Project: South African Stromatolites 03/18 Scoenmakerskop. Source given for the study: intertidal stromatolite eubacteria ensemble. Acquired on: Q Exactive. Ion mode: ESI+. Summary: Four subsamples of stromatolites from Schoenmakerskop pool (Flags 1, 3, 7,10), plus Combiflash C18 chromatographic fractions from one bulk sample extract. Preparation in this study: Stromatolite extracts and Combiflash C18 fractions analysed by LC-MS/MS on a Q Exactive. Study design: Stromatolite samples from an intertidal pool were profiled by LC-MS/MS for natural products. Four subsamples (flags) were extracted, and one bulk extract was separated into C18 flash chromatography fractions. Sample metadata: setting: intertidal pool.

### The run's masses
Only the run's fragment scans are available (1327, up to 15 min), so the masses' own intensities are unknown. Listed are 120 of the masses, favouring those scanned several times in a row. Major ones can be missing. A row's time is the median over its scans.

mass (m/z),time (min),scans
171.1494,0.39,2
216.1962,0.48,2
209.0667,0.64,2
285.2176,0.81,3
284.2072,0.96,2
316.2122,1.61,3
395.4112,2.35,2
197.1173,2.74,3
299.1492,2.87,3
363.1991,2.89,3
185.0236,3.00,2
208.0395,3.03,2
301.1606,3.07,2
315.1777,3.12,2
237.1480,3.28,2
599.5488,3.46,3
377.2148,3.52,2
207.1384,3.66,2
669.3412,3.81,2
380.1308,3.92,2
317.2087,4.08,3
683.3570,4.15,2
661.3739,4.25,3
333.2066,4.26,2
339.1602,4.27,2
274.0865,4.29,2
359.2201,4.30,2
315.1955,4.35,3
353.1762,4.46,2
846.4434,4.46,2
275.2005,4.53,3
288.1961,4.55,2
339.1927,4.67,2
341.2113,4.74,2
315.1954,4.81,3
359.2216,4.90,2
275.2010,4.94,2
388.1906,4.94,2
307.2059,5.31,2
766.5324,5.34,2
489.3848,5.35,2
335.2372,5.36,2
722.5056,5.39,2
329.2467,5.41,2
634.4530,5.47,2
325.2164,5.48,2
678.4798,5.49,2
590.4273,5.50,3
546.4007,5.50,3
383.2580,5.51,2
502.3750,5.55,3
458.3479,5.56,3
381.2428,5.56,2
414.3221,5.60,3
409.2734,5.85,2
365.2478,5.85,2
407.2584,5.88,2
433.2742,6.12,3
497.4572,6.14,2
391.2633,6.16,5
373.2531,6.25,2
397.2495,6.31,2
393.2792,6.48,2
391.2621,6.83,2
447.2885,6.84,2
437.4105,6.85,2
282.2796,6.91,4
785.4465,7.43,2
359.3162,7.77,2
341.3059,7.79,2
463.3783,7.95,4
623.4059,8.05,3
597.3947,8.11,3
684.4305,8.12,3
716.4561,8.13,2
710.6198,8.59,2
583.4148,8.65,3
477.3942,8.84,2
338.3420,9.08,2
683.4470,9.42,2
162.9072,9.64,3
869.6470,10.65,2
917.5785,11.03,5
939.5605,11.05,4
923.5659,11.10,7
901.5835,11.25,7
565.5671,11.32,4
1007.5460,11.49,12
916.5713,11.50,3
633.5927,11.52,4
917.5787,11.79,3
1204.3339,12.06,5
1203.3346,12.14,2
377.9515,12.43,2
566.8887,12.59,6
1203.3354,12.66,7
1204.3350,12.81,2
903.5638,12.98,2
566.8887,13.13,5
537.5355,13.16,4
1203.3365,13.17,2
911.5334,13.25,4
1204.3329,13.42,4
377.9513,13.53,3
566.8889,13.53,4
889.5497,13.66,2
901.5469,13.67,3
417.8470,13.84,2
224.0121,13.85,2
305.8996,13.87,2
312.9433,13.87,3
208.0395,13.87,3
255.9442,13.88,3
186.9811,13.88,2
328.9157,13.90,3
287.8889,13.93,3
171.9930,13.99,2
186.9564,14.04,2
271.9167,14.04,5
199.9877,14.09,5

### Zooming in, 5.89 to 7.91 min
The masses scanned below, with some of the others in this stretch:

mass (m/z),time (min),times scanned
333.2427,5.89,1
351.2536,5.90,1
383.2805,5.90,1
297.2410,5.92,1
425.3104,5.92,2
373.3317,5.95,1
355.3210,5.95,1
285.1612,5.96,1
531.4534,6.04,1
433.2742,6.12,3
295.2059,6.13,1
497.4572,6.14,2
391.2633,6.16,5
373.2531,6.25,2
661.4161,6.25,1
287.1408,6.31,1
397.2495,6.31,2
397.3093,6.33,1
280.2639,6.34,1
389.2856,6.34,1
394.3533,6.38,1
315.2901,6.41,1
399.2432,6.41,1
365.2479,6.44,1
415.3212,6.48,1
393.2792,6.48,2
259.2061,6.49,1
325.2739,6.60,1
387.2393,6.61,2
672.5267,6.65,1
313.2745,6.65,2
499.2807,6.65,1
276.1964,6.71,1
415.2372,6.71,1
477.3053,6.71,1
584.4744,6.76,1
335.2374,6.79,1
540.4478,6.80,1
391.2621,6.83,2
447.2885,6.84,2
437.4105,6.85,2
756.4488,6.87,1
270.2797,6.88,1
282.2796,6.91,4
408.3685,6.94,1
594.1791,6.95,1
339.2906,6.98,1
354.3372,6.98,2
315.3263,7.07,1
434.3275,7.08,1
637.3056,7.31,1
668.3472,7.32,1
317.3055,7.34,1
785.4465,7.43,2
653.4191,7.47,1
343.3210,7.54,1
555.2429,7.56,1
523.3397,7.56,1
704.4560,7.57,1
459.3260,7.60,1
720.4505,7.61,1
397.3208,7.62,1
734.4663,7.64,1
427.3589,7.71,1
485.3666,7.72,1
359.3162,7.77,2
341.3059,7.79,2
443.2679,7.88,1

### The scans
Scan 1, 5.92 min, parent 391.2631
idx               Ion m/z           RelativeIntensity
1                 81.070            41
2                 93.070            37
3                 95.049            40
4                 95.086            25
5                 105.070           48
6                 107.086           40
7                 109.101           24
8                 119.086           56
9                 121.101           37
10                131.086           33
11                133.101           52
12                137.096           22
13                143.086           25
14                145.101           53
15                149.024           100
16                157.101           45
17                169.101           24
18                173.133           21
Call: Best ion formula, uncertain: C27H35O2+. A better scan would help confirm this.
Peak assignments:
- 173.133: C13H17+
- 169.101: C13H13+
- 157.101: C12H13+
- 145.101: C11H13+
- 143.086: C11H11+
- 137.096: C9H13O+
- 133.101: C10H13+
- 131.086: C10H11+
- 121.101: C9H13+
- 119.086: C9H11+
- 109.101: C8H13+
- 107.086: C8H11+
- 105.070: C8H9+
- 95.086: C7H11+
- 95.049: C6H7O+
- 93.070: C7H9+
- 81.070: C6H9+

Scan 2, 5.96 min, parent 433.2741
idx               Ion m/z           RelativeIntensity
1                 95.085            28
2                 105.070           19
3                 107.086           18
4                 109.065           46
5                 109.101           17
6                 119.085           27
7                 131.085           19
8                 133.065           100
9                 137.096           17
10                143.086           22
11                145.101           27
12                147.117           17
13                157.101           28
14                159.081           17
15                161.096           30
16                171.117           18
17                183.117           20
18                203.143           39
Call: Ion C29H37O3+, likely [M+H]+ of C29H36O3; structure open.
Peak assignments:
- 203.143: C14H19O+
- 183.117: C14H15+
- 171.117: C13H15+
- 161.096: C11H13O+
- 159.081: C11H11O+
- 157.101: C12H13+
- 147.117: C11H15+
- 145.101: C11H13+
- 143.086: C11H11+
- 137.096: C9H13O+
- 133.065: C9H9O+
- 131.085: C10H11+
- 119.085: C9H11+
- 109.101: C8H13+
- 109.065: C7H9O+
- 107.086: C8H11+
- 105.070: C8H9+
- 95.085: C7H11+

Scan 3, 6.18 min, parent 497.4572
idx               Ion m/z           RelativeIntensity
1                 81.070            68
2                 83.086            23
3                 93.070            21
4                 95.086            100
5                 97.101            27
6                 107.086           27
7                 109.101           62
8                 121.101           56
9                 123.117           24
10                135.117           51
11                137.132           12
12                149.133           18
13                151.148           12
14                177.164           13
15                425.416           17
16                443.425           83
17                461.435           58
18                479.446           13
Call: Composition C31H61O4+; not identified further.
Peak assignments:
- 479.446: C31H59O3+ loss of H2O
- 461.435: C31H57O2+ loss of 2 H2O
- 443.425: C31H55O+ loss of 3 H2O
- 425.416: C31H53+
- 177.164: C13H21+
- 151.148: C11H19+
- 149.133: C11H17+
- 137.132: C10H17+
- 135.117: C10H15+
- 123.117: C9H15+
- 121.101: C9H13+
- 109.101: C8H13+
- 107.086: C8H11+
- 97.101: C7H13+
- 95.086: C7H11+
- 93.070: C7H9+
- 83.086: C6H11+
- 81.070: C6H9+

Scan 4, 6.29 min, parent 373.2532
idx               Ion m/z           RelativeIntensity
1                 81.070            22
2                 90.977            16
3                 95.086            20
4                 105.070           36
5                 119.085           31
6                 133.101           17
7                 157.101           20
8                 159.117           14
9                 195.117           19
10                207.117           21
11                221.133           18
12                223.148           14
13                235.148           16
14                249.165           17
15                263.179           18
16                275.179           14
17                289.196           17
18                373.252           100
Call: Best ion formula, uncertain: C27H33O+.
Peak assignments:
- 373.252: C27H33O+ precursor
- 289.196: C22H25+ loss of C5H8O
- 275.179: C21H23+ loss of C6H10O
- 263.179: C20H23+
- 249.165: C19H21+
- 235.148: C18H19+
- 223.148: C17H19+
- 221.133: C17H17+
- 207.117: C16H15+
- 195.117: C15H15+
- 159.117: C12H15+
- 157.101: C12H13+
- 133.101: C10H13+
- 119.085: C9H11+
- 105.070: C8H9+
- 95.086: C7H11+
- 81.070: C6H9+

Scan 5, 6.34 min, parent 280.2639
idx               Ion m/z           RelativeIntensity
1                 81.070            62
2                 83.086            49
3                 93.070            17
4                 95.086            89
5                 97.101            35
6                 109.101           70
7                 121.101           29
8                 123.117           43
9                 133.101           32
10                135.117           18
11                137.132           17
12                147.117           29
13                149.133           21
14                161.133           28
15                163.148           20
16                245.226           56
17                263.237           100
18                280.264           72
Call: Composition C18H34NO+; not identified further. Class: Fatty Acyls.
Peak assignments:
- 280.264: C18H34NO+ precursor
- 263.237: C18H31O+ loss of NH3
- 245.226: C18H29+ loss of H2O + NH3
- 163.148: C12H19+
- 149.133: C11H17+
- 147.117: C11H15+
- 137.132: C10H17+
- 135.117: C10H15+
- 133.101: C10H13+
- 123.117: C9H15+
- 121.101: C9H13+
- 109.101: C8H13+
- 97.101: C7H13+
- 95.086: C7H11+
- 93.070: C7H9+
- 83.086: C6H11+
- 81.070: C6H9+

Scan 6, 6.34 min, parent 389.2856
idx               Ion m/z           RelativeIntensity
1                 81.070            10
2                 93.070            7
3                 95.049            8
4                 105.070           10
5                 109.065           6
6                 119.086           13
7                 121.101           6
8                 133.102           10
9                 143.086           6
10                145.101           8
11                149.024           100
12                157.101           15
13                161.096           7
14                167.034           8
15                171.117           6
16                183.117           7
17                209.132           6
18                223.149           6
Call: By mass alone: 171.117 C13H15+, 157.101 C12H13+, 145.101 C11H13+, 143.086 C11H11+, 133.102 C10H13+, 121.101 C9H13+, 119.086 C9H11+, 109.065 C7H9O+, 105.070 C8H9+, 95.049 C6H7O+, 93.070 C7H9+, 81.070 C6H9+.

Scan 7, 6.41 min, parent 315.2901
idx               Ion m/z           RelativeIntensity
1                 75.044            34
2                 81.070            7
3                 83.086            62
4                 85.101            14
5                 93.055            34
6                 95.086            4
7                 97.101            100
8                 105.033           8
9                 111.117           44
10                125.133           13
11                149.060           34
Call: Likely the lipid MG O-16:1 (C19H38O3, [M+H]+).
Peak assignments:
- 125.133: C9H17+
- 111.117: C8H15+
- 97.101: C7H13+
- 93.055: C3H9O3+
- 85.101: C6H13+
- 83.086: C6H11+
- 81.070: C6H9+
- 75.044: C3H7O2+

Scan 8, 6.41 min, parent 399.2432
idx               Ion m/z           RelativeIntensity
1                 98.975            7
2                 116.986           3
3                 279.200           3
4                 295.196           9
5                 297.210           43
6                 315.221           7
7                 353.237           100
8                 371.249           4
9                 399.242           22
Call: Neutral losses: CH2O2 to 353.237. Tentative formulas, best first: C19H35N4O3S+ 0.25.

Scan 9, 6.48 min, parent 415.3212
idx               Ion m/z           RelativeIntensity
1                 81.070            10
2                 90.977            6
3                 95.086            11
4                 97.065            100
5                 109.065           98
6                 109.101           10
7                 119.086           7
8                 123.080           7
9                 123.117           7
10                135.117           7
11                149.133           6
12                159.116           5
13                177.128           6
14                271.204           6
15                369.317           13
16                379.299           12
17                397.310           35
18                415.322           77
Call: [M+H]+ of C27H42O3; a weak lead is Delta4-dafachronate, CC(CCCC(C)C1CCC2C3CCC4=CC(=O)CCC4(C)C3CCC12C)C(=O)O or something close to it.
Peak assignments:
- 415.322: C27H43O3+ precursor
- 397.310: C27H41O2+ loss of H2O
- 379.299: C27H39O+ loss of 2 H2O
- 369.317: C26H41O+ loss of CH2O2
- 177.128: C12H17O+
- 159.116: C12H15+
- 149.133: C11H17+
- 135.117: C10H15+
- 123.117: C9H15+
- 123.080: C8H11O+
- 119.086: C9H11+
- 109.101: C8H13+
- 109.065: C7H9O+
- 97.065: C6H9O+
- 95.086: C7H11+
- 81.070: C6H9+
Structure candidates for C27H42O3 [M+H]+, most likely first:
- Delta4-dafachronate, CC(CCCC(C)C1CCC2C3CCC4=CC(=O)CCC4(C)C3CCC12C)C(=O)O: 0.35
- CC(C)CCCC(C(=O)O)C1CCC2C3CCC4=CC(=O)CCC4(C)C3CCC12C (in silico): 0.05
- not listed: 0.60

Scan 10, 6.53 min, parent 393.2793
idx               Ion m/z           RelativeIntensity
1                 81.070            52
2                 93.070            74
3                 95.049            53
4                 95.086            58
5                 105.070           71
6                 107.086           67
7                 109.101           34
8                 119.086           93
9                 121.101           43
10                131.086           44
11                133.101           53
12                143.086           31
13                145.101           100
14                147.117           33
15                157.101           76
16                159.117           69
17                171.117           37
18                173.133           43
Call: Ion C27H37O2+, likely [M+H]+ of C27H36O2; structure open.
Peak assignments:
- 173.133: C13H17+
- 171.117: C13H15+
- 159.117: C12H15+
- 157.101: C12H13+
- 147.117: C11H15+
- 145.101: C11H13+
- 143.086: C11H11+
- 133.101: C10H13+
- 131.086: C10H11+
- 121.101: C9H13+
- 119.086: C9H11+
- 109.101: C8H13+
- 107.086: C8H11+
- 105.070: C8H9+
- 95.086: C7H11+
- 95.049: C6H7O+
- 93.070: C7H9+
- 81.070: C6H9+
Structure candidates for C27H36O2 [M+H]+, most likely first:
- 3-hydroxy-10'-apo-alpha-carotenal, CC(C=CC=O)=CC=CC=C(C)C=CC=C(C)C=CC1C(C)=CC(O)CC1(C)C: 0.34
- not listed: 0.66

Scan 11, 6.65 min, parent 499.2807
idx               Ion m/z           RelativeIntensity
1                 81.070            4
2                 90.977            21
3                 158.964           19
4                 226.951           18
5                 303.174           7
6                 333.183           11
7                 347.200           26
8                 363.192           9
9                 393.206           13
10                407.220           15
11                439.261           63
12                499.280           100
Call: Neutral losses: C2H4O2 to 439.261. By mass alone: 81.070 C6H9+.

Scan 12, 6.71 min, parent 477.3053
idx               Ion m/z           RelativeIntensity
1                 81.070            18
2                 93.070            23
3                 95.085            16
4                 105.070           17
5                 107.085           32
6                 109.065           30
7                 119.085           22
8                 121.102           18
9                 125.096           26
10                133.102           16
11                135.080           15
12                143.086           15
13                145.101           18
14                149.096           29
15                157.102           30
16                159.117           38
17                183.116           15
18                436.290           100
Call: By mass alone: 159.117 C12H15+, 157.102 C12H13+, 149.096 C10H13O+, 145.101 C11H13+, 143.086 C11H11+, 135.080 C9H11O+, 133.102 C10H13+, 125.096 C8H13O+, 121.102 C9H13+, 119.085 C9H11+, 109.065 C7H9O+, 107.085 C8H11+, 105.070 C8H9+, 95.085 C7H11+, 93.070 C7H9+, 81.070 C6H9+.

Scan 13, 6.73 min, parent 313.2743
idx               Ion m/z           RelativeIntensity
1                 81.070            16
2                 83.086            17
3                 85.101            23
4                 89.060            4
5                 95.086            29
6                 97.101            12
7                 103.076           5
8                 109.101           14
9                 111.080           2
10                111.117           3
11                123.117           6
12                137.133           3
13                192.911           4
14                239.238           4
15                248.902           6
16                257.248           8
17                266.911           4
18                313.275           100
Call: Composition C19H37O3+; not identified further.
Peak assignments:
- 313.275: C19H37O3+ precursor
- 257.248: C16H33O2+ loss of C3H4O
- 239.238: C16H31O+ loss of C3H6O2
- 137.133: C10H17+
- 123.117: C9H15+
- 111.117: C8H15+
- 111.080: C7H11O+
- 109.101: C8H13+
- 103.076: C5H11O2+
- 97.101: C7H13+
- 95.086: C7H11+
- 85.101: C6H13+
- 83.086: C6H11+
- 81.070: C6H9+

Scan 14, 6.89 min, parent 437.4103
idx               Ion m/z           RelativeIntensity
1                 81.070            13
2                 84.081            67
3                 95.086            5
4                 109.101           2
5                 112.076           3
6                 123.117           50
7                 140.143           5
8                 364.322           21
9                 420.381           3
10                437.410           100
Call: Ion C27H53N2O2+, likely [M+H]+ of C27H52N2O2; structure open.
Peak assignments:
- 437.410: C27H53N2O2+ precursor
- 364.322: C23H42NO2+ loss of C4H11N
- 140.143: C9H18N+
- 123.117: C9H15+
- 112.076: C6H10NO+
- 95.086: C7H11+
- 84.081: C5H10N+
- 81.070: C6H9+
Structure candidates for C27H52N2O2 [M+H]+, most likely first:
- CCCCCCCCCCCCCCCCC(=O)C(=O)NC1CC(C)(C)NC(C)(C)C1 (in silico): 0.13
- CCCCCCC(O)CC=CCCCCCCCC(=O)NC1CC(C)(C)NC(C)(C)C1 (in silico): 0.07
- not listed: 0.80

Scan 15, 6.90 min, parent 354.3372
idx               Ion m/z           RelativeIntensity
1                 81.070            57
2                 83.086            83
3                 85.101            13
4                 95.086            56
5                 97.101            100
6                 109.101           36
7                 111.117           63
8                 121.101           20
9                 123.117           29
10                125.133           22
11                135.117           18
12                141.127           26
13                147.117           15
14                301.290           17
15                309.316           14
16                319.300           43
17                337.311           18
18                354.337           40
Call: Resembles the [M+H]+ spectrum of a known compound (NCCCCCCCCCCCCCCCC(=O)C1CCCCC1, m/z 338.3417); the precursor differs by +O. That gives C22H43NO2 ([M+H]+). The formula is firmer than the structure.
Peak assignments:
- 354.337: C22H44NO2+ precursor
- 337.311: C22H41O2+ loss of NH3
- 319.300: C22H39O+ loss of H2O + NH3
- 141.127: C9H17O+
- 135.117: C10H15+
- 125.133: C9H17+
- 123.117: C9H15+
- 121.101: C9H13+
- 111.117: C8H15+
- 109.101: C8H13+
- 97.101: C7H13+
- 95.086: C7H11+
- 85.101: C6H13+
- 83.086: C6H11+
- 81.070: C6H9+

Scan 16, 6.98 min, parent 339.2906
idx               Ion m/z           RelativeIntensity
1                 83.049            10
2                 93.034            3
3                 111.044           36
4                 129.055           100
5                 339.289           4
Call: Best ion formula, uncertain: C21H39O3+.
Peak assignments:
- 339.289: C21H39O3+ precursor
- 129.055: C6H9O3+
- 111.044: C6H7O2+
- 83.049: C5H7O+

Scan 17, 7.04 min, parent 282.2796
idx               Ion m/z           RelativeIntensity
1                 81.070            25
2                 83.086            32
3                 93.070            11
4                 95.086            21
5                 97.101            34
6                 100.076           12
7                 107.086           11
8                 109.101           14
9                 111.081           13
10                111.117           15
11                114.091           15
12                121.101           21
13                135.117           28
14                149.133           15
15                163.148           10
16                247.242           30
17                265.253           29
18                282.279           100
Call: Lipid FA 18:1 amide (C18H35NO, [M+H]+), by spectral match.
Peak assignments:
- 282.279: C18H36NO+ precursor
- 265.253: C18H33O+ loss of NH3
- 247.242: C18H31+ loss of H2O + NH3
- 149.133: C11H17+
- 135.117: C10H15+
- 121.101: C9H13+
- 114.091: C6H12NO+
- 111.117: C8H15+
- 111.081: C7H11O+
- 109.101: C8H13+
- 107.086: C8H11+
- 100.076: C5H10NO+
- 97.101: C7H13+
- 95.086: C7H11+
- 93.070: C7H9+
- 83.086: C6H11+
- 81.070: C6H9+

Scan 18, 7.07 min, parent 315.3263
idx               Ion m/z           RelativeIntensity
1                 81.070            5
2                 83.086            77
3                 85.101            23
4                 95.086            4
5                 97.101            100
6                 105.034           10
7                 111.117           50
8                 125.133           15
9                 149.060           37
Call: Best ion formula, uncertain: C20H43O2+.
Peak assignments:
- 125.133: C9H17+
- 111.117: C8H15+
- 97.101: C7H13+
- 85.101: C6H13+
- 83.086: C6H11+
- 81.070: C6H9+
Structure candidates for C20H42O2 [M+H]+, most likely first:
- icosane-1,16-diol, CCCCC(O)CCCCCCCCCCCCCCCO: 0.11
- icosane-1,2-diol, CCCCCCCCCCCCCCCCCCC(O)CO: 0.08
- icosane-1,4-diol, CCCCCCCCCCCCCCCCC(O)CCCO: 0.06
- 2,6,11,15-tetramethylhexadecane-6,11-diol, CC(C)CCCC(C)(O)CCCCC(C)(O)CCCC(C)C: 0.04
- not listed: 0.71

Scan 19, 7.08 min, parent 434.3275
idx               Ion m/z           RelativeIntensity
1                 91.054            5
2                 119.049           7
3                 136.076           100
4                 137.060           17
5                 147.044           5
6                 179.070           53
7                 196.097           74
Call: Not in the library, but it fragments like Phe-C17:0 (CCCCCCCCCCCCCCCCC(=O)NC(Cc1ccccc1)C(=O)O) offset by +15.9949 = +O. Formula C26H43NO4, [M+H]+. Likely change: an extra oxygen (hydroxylated or oxidized form). Treat the relationship as a lead only.
Peak assignments:
- 196.097: C10H14NO3+
- 179.070: C10H11O3+
- 147.044: C9H7O2+
- 137.060: C8H9O2+
- 136.076: C8H10NO+
- 119.049: C8H7O+

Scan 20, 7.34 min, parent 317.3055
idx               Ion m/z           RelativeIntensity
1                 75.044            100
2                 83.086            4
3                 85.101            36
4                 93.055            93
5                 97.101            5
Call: [M+H]+ of MG O-16:0, C19H40O3.
Peak assignments:
- 97.101: C7H13+
- 93.055: C3H9O3+
- 85.101: C6H13+
- 75.044: C3H7O2+

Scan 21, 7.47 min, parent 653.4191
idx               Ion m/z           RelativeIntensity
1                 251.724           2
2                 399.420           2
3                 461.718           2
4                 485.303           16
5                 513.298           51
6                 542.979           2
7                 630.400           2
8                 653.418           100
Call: Tentative formulas, best first: C36H62O8P+ 0.30.

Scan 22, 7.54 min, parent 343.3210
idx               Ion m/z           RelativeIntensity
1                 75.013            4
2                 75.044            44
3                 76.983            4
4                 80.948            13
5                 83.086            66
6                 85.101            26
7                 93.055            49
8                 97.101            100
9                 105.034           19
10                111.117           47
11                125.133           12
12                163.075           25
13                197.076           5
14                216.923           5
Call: Likely the lipid MG O-18:1 (C21H42O3, [M+H]+).
Peak assignments:
- 125.133: C9H17+
- 111.117: C8H15+
- 97.101: C7H13+
- 93.055: C3H9O3+
- 85.101: C6H13+
- 83.086: C6H11+
- 75.044: C3H7O2+

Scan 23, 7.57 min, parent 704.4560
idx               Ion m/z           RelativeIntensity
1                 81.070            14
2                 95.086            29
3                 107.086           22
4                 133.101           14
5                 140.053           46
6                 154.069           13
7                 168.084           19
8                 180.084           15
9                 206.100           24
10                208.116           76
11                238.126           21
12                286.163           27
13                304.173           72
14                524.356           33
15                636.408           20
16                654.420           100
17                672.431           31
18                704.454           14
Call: Neutral losses: CH4O to 672.431. By mass alone: 133.101 C10H13+, 107.086 C8H11+, 95.086 C7H11+, 81.070 C6H9+. Tentative formulas, best first: C40H66NO7S+ 0.22.

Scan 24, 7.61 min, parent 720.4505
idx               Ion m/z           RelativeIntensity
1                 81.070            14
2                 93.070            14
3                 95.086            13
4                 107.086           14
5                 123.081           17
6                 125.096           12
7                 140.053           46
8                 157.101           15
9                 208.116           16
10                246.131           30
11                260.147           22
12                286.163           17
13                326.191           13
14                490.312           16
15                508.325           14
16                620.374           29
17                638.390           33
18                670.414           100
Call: Tentative formulas, best first: C40H66NO8S+ 0.60. Top candidate: [M+H]+ of C40H65NO8S. Under C40H66NO8S+: peaks explained: 670.414 C39H60NO6S+, 638.390 C38H56NO5S+, 326.191 C24H24N+, 286.163 C18H24NS+, 260.147 C16H22NS+, 246.131 C15H20NS+, 208.116 C12H18NS+, 157.101 C12H13+, 140.053 C7H10NS+, 125.096 C8H13O+, 123.081 C8H11O+, 107.086 C8H11+, 95.086 C7H11+, 93.070 C7H9+, 81.070 C6H9+.

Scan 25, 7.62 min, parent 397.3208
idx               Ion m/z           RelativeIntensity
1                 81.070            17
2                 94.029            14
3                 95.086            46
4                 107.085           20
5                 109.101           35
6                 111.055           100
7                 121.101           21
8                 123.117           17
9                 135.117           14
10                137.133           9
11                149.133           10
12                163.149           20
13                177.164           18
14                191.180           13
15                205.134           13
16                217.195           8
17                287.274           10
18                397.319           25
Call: Tentative formulas, best first: C26H41N2O+ 0.87. Top candidate: [M+H]+ of C26H40N2O. Under C26H41N2O+: fragments: 287.274 C21H35+, 217.195 C16H25+, 205.134 C12H17N2O+, 191.180 C14H23+, 177.164 C13H21+, 163.149 C12H19+, 149.133 C11H17+, 137.133 C10H17+, 135.117 C10H15+, 123.117 C9H15+, 121.101 C9H13+, 111.055 C5H7N2O+, 109.101 C8H13+, 107.085 C8H11+, 95.086 C7H11+, 94.029 C5H4NO+, 81.070 C6H9+.

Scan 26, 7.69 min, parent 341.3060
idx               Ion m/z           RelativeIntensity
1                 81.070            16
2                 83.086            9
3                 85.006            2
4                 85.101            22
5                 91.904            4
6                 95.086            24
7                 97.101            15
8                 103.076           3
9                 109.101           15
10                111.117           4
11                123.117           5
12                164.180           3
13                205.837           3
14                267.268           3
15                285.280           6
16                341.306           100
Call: Composition C21H41O3+; not identified further.
Peak assignments:
- 341.306: C21H41O3+ precursor
- 285.280: C18H37O2+ loss of C3H4O
- 267.268: C18H35O+ loss of C3H6O2
- 123.117: C9H15+
- 111.117: C8H15+
- 109.101: C8H13+
- 103.076: C5H11O2+
- 97.101: C7H13+
- 95.086: C7H11+
- 85.101: C6H13+
- 83.086: C6H11+
- 81.070: C6H9+

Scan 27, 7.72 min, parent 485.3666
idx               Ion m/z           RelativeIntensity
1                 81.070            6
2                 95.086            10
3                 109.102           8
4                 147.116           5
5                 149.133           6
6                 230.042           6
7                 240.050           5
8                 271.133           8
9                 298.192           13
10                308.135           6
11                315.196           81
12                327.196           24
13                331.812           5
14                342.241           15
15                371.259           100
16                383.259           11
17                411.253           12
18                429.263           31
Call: By mass alone: 149.133 C11H17+, 109.102 C8H13+, 95.086 C7H11+, 81.070 C6H9+.

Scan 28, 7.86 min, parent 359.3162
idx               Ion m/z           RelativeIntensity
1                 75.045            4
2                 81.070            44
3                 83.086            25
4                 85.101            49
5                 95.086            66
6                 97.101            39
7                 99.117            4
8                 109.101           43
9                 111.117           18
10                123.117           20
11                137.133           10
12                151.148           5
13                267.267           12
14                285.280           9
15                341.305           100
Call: C21H42O4, [M+H]+: MG 18:0 or an isomer (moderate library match). Branching and the place of the chain on the backbone are not determined.
Peak assignments:
- 341.305: C21H41O3+ loss of H2O
- 285.280: C18H37O2+ loss of C3H6O2
- 267.267: C18H35O+ loss of C3H8O3
- 151.148: C11H19+
- 137.133: C10H17+
- 123.117: C9H15+
- 111.117: C8H15+
- 109.101: C8H13+
- 99.117: C7H15+
- 97.101: C7H13+
- 95.086: C7H11+
- 85.101: C6H13+
- 83.086: C6H11+
- 81.070: C6H9+
- 75.045: C3H7O2+

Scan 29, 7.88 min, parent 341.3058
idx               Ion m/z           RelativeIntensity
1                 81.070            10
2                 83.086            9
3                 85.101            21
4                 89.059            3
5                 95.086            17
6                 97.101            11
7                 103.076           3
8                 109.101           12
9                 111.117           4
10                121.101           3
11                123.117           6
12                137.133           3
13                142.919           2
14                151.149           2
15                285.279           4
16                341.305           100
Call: Elutes with scan 28, and the two masses fit one molecule, C21H42O4, as [M+H]+ there and [M+H-H2O]+ here. So this ion is probably C21H41O3+.
Peak assignments:
- 341.305: C21H41O3+ precursor
- 285.279: C18H37O2+ loss of C3H4O
- 151.149: C11H19+
- 137.133: C10H17+
- 123.117: C9H15+
- 121.101: C9H13+
- 111.117: C8H15+
- 109.101: C8H13+
- 103.076: C5H11O2+
- 97.101: C7H13+
- 95.086: C7H11+
- 85.101: C6H13+
- 83.086: C6H11+
- 81.070: C6H9+

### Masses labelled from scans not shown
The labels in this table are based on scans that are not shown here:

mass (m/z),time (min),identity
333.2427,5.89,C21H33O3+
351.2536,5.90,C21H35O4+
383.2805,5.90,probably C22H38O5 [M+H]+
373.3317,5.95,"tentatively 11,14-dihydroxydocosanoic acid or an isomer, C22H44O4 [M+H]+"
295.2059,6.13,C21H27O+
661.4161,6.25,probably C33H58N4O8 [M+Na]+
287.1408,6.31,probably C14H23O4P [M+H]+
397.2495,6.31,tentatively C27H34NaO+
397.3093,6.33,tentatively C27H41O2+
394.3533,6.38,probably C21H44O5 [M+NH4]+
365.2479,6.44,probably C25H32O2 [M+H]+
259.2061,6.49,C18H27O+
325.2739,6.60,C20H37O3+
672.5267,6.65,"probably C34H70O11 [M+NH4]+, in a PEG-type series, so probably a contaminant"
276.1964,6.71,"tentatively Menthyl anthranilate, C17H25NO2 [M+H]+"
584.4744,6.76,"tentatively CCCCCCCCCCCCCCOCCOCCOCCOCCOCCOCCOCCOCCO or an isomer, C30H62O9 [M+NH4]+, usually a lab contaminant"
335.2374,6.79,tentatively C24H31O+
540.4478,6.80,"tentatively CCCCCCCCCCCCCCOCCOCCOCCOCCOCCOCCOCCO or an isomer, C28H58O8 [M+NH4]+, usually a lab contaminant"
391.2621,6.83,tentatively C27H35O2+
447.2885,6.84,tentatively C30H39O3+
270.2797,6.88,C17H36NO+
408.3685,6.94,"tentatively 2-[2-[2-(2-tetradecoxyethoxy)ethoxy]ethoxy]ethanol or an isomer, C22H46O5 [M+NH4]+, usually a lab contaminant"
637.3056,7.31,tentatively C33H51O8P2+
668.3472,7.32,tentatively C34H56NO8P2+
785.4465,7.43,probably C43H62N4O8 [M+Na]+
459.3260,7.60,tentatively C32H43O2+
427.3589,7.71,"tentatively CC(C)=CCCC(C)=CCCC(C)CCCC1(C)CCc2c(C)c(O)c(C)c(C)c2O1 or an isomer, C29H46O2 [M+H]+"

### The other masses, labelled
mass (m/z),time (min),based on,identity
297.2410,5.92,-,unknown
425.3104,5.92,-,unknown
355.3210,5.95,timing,"probably [M+H-H2O]+ of the molecule that gives 373.3317 (tentatively 11,14-dihydroxydocosanoic acid or an isomer)"
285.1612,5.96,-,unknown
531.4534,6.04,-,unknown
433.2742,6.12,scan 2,probably C29H36O3 [M+H]+
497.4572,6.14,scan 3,C31H61O4+
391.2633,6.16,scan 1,tentatively C27H35O2+
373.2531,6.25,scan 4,tentatively C27H33O+
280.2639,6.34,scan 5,C18H34NO+
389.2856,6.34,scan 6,unknown
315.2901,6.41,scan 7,"likely MG O-16:1, C19H38O3 [M+H]+"
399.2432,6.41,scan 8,unknown
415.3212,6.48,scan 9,"tentatively Delta4-dafachronate or an isomer, C27H42O3 [M+H]+"
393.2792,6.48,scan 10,probably C27H36O2 [M+H]+
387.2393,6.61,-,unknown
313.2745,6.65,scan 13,C19H37O3+
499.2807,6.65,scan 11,unknown
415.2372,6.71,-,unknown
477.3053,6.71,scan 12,unknown
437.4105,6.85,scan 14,probably C27H52N2O2 [M+H]+
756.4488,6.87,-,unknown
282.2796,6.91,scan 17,"putatively FA 18:1 amide, C18H35NO [M+H]+, usually a lab contaminant"
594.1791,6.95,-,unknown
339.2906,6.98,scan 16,tentatively C21H39O3+
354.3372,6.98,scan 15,probably C22H43NO2 [M+H]+
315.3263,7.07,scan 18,tentatively C20H43O2+
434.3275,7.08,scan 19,probably C26H43NO4 [M+H]+
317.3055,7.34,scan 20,"MG O-16:0, C19H40O3 [M+H]+"
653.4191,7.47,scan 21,unknown
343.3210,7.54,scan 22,"likely MG O-18:1, C21H42O3 [M+H]+"
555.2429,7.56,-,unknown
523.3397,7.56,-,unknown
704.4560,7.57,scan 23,unknown
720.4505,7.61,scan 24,unknown
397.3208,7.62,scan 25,unknown
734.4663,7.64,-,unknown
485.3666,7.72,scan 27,unknown
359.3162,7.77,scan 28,"tentatively MG 18:0 or an isomer, C21H42O4 [M+H]+"
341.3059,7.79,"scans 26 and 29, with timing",probably [M+H-H2O]+ of the molecule that gives 359.3162 (tentatively MG 18:0 or an isomer)
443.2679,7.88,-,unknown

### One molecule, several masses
- At 5.95 min, 2 masses probably come from one molecule, tentatively 11,14-dihydroxydocosanoic acid or an isomer (C22H44O4): 373.3317 [M+H]+ and 355.3210 [M+H-H2O]+.
- At 7.77 min, 2 masses probably come from one molecule, tentatively MG 18:0 or an isomer (C21H42O4): 359.3162 [M+H]+ and 341.3059 [M+H-H2O]+.